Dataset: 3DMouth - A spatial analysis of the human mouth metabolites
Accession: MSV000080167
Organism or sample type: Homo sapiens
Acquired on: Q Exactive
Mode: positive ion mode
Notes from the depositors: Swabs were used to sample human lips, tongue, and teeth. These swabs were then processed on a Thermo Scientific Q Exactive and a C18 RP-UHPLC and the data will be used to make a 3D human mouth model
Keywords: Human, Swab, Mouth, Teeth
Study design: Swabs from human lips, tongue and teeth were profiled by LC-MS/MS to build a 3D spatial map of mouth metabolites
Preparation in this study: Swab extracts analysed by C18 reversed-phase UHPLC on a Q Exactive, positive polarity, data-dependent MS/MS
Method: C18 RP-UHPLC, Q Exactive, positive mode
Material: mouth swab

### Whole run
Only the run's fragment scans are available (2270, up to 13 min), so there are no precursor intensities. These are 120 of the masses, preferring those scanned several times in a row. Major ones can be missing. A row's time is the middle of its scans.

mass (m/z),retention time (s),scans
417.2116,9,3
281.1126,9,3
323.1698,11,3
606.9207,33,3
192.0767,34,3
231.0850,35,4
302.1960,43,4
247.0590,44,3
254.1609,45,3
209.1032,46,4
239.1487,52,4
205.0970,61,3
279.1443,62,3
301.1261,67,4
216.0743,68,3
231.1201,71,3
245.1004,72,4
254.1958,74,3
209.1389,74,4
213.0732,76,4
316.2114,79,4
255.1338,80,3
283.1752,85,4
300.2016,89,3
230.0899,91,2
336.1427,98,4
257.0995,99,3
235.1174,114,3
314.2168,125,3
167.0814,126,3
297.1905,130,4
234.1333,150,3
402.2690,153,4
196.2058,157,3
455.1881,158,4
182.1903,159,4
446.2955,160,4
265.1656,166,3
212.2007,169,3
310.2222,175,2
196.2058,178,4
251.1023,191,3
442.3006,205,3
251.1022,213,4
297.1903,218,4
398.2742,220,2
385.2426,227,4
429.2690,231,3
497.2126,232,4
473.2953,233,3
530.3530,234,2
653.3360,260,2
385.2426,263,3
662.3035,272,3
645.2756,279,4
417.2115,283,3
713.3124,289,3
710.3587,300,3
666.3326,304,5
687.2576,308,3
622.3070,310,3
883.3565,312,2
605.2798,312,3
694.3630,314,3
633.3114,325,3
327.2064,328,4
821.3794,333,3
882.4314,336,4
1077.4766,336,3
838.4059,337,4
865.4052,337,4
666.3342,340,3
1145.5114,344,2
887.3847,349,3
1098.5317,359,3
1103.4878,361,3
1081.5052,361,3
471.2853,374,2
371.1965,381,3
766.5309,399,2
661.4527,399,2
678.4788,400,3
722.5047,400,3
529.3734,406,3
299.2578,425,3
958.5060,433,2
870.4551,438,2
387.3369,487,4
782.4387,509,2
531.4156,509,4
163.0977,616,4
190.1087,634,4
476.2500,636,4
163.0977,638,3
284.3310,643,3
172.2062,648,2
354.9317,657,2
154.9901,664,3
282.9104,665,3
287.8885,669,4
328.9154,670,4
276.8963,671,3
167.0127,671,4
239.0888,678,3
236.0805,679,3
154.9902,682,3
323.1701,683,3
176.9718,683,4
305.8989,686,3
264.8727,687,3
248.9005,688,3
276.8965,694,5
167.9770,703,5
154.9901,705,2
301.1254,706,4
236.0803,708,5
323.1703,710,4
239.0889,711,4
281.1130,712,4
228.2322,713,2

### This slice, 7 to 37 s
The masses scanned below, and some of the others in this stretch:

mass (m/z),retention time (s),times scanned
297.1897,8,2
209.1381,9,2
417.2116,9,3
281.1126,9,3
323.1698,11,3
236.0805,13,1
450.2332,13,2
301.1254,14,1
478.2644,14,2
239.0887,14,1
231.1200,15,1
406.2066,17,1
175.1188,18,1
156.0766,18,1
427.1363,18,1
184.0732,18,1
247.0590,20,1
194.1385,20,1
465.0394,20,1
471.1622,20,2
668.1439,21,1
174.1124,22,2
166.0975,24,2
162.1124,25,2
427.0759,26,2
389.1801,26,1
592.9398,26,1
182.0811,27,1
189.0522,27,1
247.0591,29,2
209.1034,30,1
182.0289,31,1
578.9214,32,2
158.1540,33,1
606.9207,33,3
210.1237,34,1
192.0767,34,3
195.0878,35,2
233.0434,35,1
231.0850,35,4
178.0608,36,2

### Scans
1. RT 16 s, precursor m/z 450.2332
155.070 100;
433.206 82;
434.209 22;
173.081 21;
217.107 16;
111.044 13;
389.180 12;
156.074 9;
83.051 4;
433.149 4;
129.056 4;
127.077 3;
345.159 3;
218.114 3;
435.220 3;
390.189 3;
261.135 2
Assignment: Likely 1,4,7,14,17,20-hexaoxacyclohexacosane-8,13,21,26-tetrone, O=C1CCCCC(=O)OCCOCCOC(=O)CCCCC(=O)OCCOCCO1 (C20H32O10, [M+NH4]+). Class: Carboxylic acids and derivatives.
Candidates for C20H32O10 [M+NH4]+, with the chance of each:
  1,4,7,14,17,20-hexaoxacyclohexacosane-8,13,21,26-tetrone, O=C1CCCCC(=O)OCCOCCOC(=O)CCCCC(=O)OCCOCCO1, p=0.74
  none of these, p=0.26
Peak assignments:
  433.206 C20H33O10+ (NH3 lost)
  389.180 C18H29O9+ (C2H7NO lost)
  217.107 C10H17O5+
  173.081 C8H13O4+
  111.044 C6H7O2+
  83.051 C5H7O+

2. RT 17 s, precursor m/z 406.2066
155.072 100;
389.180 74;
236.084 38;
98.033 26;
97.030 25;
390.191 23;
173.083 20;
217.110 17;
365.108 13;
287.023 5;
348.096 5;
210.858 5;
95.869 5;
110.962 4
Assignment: Tentative composition C18H32NO9+. A better scan would help confirm this.
Peak assignments:
  389.180 C18H29O9+ (NH3 lost)
  97.030 C5H5O2+

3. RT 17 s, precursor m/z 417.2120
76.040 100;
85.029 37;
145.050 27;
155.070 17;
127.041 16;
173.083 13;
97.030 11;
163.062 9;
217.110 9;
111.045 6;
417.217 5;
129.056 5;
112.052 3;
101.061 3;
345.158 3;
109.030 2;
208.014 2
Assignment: Tentative composition C20H33O9+. A better scan would help confirm this. Some main peaks are unassigned, so the spectrum may be mixed.

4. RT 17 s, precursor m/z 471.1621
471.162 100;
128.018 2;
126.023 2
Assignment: The ion is C20H32KO10+. Another ion of the same compound would help confirm this.

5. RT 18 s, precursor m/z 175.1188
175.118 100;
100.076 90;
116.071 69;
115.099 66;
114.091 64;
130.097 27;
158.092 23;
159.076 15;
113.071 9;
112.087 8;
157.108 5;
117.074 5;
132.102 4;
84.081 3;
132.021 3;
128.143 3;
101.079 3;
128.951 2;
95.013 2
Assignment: [M+H]+ of C6H14N4O2; best candidate, uncertain: Arginine, NC(N)=NCCCC(N)C(=O)O. Class: Carboxylic acids and derivatives.
Candidates for C6H14N4O2 [M+H]+, with the chance of each:
  Arginine, NC(N)=NCCCC(N)C(=O)O, p=0.64
  none of these, p=0.36
Peak assignments:
  175.118 C6H15N4O2+ (precursor)
  158.092 C6H12N3O2+ (NH3 lost)
  157.108 C6H13N4O+ (H2O lost)
  130.097 C5H12N3O+ (CH3NO lost)
  116.071 C5H10NO2+ (CH5N3 lost)
  113.071 C5H9N2O+ (CH6N2O lost)
  112.087 C5H10N3+ (CH5NO2 lost)
  100.076 C5H10NO+ (CH5N3O lost)

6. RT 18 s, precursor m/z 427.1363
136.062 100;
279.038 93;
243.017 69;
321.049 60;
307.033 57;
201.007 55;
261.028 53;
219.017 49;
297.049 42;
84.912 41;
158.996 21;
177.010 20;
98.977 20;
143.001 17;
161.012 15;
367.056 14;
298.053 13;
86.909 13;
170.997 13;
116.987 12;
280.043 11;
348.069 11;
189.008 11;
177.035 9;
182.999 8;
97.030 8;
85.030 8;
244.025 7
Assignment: Tentative composition C18H28KO9+. Another ion of the same compound would help confirm this. Some main peaks are unassigned, so the spectrum may be mixed.

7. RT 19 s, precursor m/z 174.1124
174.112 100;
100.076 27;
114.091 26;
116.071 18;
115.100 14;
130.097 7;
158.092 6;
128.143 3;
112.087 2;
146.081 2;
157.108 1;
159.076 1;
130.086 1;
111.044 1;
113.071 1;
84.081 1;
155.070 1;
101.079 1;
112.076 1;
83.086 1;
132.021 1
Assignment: Ion C8H16NO3+, likely [M+H]+ of C8H15NO3; structure open.
Candidates for C8H15NO3 [M+H]+, with the chance of each:
  CC(=O)CC(C)NC(C)C(=O)O, p=0.13
  none of these, p=0.87
Peak assignments:
  174.112 C8H16NO3+ (precursor)
  146.081 C6H12NO3+ (C2H4 lost)
  116.071 C5H10NO2+ (C3H6O lost)
  114.091 C6H12NO+ (C2H4O2 lost)
  100.076 C5H10NO+ (C3H6O2 lost)

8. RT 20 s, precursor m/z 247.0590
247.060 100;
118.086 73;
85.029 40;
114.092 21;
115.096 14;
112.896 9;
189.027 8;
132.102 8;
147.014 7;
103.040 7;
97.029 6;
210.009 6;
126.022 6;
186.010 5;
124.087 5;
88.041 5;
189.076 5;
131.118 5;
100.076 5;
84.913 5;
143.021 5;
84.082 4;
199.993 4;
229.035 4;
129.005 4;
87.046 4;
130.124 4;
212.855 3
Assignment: By mass alone: 118.086 C5H12NO2+, 88.041 C3H6NO2+, 85.029 C4H5O2+, 84.082 C5H10N+.

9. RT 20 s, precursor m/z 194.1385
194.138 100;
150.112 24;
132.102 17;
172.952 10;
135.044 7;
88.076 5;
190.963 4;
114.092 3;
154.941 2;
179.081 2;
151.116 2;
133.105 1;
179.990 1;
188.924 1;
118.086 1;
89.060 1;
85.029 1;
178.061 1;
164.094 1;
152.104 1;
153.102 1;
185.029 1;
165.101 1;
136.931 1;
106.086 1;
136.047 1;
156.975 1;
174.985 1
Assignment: Ion C8H20NO4+, likely [M+H]+ of C8H19NO4; structure open.
Peak assignments:
  194.138 C8H20NO4+ (precursor)
  150.112 C6H16NO3+ (C2H4O lost)
  132.102 C6H14NO2+ (C2H6O2 lost)
  118.086 C5H12NO2+ (C3H8O2 lost)
  114.092 C6H12NO+
  89.060 C4H9O2+
  88.076 C4H10NO+

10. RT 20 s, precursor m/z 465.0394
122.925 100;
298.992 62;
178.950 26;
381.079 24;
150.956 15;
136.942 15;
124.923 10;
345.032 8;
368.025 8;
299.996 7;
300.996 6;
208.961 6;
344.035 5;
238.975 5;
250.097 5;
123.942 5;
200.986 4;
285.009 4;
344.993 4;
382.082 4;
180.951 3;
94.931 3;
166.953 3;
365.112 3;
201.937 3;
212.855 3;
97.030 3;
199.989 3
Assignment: Likely inorganic or metal-containing ion.

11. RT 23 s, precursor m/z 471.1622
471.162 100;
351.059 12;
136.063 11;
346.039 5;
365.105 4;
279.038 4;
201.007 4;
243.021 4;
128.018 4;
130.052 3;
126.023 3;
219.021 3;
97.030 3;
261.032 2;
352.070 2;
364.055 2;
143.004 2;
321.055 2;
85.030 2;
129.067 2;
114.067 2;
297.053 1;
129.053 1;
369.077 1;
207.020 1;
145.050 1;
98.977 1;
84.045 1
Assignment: The ion is C20H32KO10+. Another ion of the same compound would help confirm this.

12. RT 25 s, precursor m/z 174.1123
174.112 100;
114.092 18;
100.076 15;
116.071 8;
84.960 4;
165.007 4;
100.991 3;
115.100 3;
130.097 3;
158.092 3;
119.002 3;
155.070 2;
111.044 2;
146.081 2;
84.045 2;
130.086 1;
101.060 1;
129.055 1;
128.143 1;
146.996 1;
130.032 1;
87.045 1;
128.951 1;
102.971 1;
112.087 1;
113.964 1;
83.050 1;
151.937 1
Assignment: Ion C8H16NO3+, likely [M+H]+ of C8H15NO3; structure open.
Peak assignments:
  174.112 C8H16NO3+ (precursor)
  146.081 C6H12NO3+ (C2H4 lost)
  130.086 C6H12NO2+ (C2H4O lost)
  129.055 C6H9O3+ (C2H7N lost)
  116.071 C5H10NO2+ (C3H6O lost)
  114.092 C6H12NO+ (C2H4O2 lost)
  111.044 C6H7O2+
  101.060 C5H9O2+ (C3H7NO lost)
  100.076 C5H10NO+ (C3H6O2 lost)
  87.045 C4H7O2+ (C4H9NO lost)
  84.045 C4H6NO+ (C4H10O2 lost)
  83.050 C5H7O+ (C3H9NO2 lost)

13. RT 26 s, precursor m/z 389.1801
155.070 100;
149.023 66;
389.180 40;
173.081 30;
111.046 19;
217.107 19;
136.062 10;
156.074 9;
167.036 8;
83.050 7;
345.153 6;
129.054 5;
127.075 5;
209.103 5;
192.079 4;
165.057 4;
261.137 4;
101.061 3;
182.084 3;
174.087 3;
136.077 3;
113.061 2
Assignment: [M+H]+ of C18H28O9; best candidate, uncertain: 1,4,7,14,17-pentaoxacyclotricosane-8,13,18,23-tetrone, O=C1CCCCC(=O)OCCOC(=O)CCCCC(=O)OCCOCCO1.
Candidates for C18H28O9 [M+H]+, with the chance of each:
  1,4,7,14,17-pentaoxacyclotricosane-8,13,18,23-tetrone, O=C1CCCCC(=O)OCCOC(=O)CCCCC(=O)OCCOCCO1, p=0.65
  none of these, p=0.35
Peak assignments:
  389.180 C18H29O9+ (precursor)
  345.153 C16H25O8+ (C2H4O lost)
  217.107 C10H17O5+
  209.103 C8H17O6+
  173.081 C8H13O4+
  149.023 C8H5O3+
  129.054 C6H9O3+
  127.075 C7H11O2+
  111.046 C6H7O2+
  83.050 C5H7O+

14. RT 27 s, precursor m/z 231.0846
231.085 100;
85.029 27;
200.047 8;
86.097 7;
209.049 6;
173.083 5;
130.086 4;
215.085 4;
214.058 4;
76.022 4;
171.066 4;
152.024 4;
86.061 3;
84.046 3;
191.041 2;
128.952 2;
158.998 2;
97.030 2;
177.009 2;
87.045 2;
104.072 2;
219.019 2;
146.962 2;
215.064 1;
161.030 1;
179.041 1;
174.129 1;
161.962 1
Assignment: Tentative composition C9H12N4NaO2+. Another ion of the same compound would help confirm this.

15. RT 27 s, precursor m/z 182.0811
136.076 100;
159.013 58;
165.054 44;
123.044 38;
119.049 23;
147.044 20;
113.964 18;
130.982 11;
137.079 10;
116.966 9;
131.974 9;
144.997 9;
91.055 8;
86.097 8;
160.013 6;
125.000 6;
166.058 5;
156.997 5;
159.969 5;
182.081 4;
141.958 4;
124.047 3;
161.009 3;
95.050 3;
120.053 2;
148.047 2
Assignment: Likely Tyrosine, NC(Cc1ccc(O)cc1)C(=O)O (C9H11NO3, [M+H]+). Class: Carboxylic acids and derivatives.
Candidates for C9H11NO3 [M+H]+, with the chance of each:
  Tyrosine, NC(Cc1ccc(O)cc1)C(=O)O, p=0.86
  none of these, p=0.14
Peak assignments:
  182.081 C9H12NO3+ (precursor)
  165.054 C9H9O3+ (NH3 lost)
  147.044 C9H7O2+ (H2O + NH3 lost)
  136.076 C8H10NO+ tyrosine immonium
  123.044 C7H7O2+ (C2H5NO lost)
  119.049 C8H7O+ (CH5NO2 lost)
  91.055 C7H7+ benzyl/tropylium

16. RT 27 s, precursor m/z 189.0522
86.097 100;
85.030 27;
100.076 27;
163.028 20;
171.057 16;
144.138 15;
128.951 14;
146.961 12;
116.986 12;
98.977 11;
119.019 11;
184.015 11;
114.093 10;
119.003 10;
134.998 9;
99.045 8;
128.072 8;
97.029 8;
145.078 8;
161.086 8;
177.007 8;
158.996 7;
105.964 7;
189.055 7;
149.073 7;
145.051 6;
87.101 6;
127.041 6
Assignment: By mass alone: 85.030 C4H5O2+.

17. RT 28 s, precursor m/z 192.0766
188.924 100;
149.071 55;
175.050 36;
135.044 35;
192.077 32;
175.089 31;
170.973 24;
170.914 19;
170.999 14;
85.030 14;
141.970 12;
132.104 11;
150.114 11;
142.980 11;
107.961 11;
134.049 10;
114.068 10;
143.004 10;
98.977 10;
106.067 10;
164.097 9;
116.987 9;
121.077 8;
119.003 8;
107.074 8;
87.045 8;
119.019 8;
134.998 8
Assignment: Ion C9H10N3O2+, likely [M+H]+ of C9H9N3O2; structure open. Some main peaks are unassigned, so the spectrum may be mixed.

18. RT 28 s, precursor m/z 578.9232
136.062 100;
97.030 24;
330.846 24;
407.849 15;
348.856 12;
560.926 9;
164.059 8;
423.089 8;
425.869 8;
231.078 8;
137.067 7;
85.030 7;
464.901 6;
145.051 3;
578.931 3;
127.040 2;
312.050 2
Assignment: By mass alone: 97.030 C5H5O2+, 85.030 C4H5O2+.

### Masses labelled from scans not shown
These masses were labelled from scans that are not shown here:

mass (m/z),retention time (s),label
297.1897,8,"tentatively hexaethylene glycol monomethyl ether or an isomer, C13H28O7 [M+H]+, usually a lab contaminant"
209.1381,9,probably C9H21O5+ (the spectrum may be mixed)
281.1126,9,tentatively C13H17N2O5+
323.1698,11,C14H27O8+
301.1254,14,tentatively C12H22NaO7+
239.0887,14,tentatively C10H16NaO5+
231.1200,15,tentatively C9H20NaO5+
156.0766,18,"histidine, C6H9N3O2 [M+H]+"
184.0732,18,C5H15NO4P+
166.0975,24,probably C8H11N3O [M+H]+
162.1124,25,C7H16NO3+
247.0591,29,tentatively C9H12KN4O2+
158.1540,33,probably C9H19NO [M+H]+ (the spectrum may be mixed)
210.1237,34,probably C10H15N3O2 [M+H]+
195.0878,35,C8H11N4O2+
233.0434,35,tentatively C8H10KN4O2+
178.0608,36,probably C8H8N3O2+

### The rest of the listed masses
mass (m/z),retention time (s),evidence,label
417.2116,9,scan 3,tentatively C20H33O9+ (the spectrum may be mixed)
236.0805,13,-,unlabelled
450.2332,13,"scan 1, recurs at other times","likely 1,4,7,14,17,20-hexaoxacyclohexacosane-8,13,21,26-tetrone, C20H32O10 [M+NH4]+, usually a lab contaminant (perhaps background, or a peak's tail)"
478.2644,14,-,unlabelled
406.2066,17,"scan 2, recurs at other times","tentatively C18H32NO9+ (perhaps background, or a peak's tail)"
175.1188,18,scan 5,"tentatively Arginine, C6H14N4O2 [M+H]+"
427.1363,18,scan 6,tentatively C18H28KO9+ (the spectrum may be mixed)
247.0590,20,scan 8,unlabelled
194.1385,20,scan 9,probably C8H19NO4 [M+H]+
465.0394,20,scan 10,probably an inorganic or metal-containing ion
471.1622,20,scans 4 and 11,probably C20H32KO10+
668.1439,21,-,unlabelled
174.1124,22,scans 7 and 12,probably C8H15NO3 [M+H]+
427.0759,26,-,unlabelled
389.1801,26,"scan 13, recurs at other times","tentatively 1,4,7,14,17-pentaoxacyclotricosane-8,13,18,23-tetrone, C18H28O9 [M+H]+, usually a lab contaminant (perhaps background, or a peak's tail)"
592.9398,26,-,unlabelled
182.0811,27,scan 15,"likely Tyrosine, C9H11NO3 [M+H]+"
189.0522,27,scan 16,unlabelled
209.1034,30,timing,probably [M+NH4]+ of the molecule that gives 192.0767 (C9H9N3O2)
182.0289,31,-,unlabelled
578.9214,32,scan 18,unlabelled
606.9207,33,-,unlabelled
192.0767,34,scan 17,probably C9H9N3O2 [M+H]+ (the spectrum may be mixed)
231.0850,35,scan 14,tentatively C9H12N4NaO2+

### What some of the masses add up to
- At 34 s, 2 masses probably come from one molecule, C9H9N3O2: 192.0767 [M+H]+ and 209.1034 [M+NH4]+.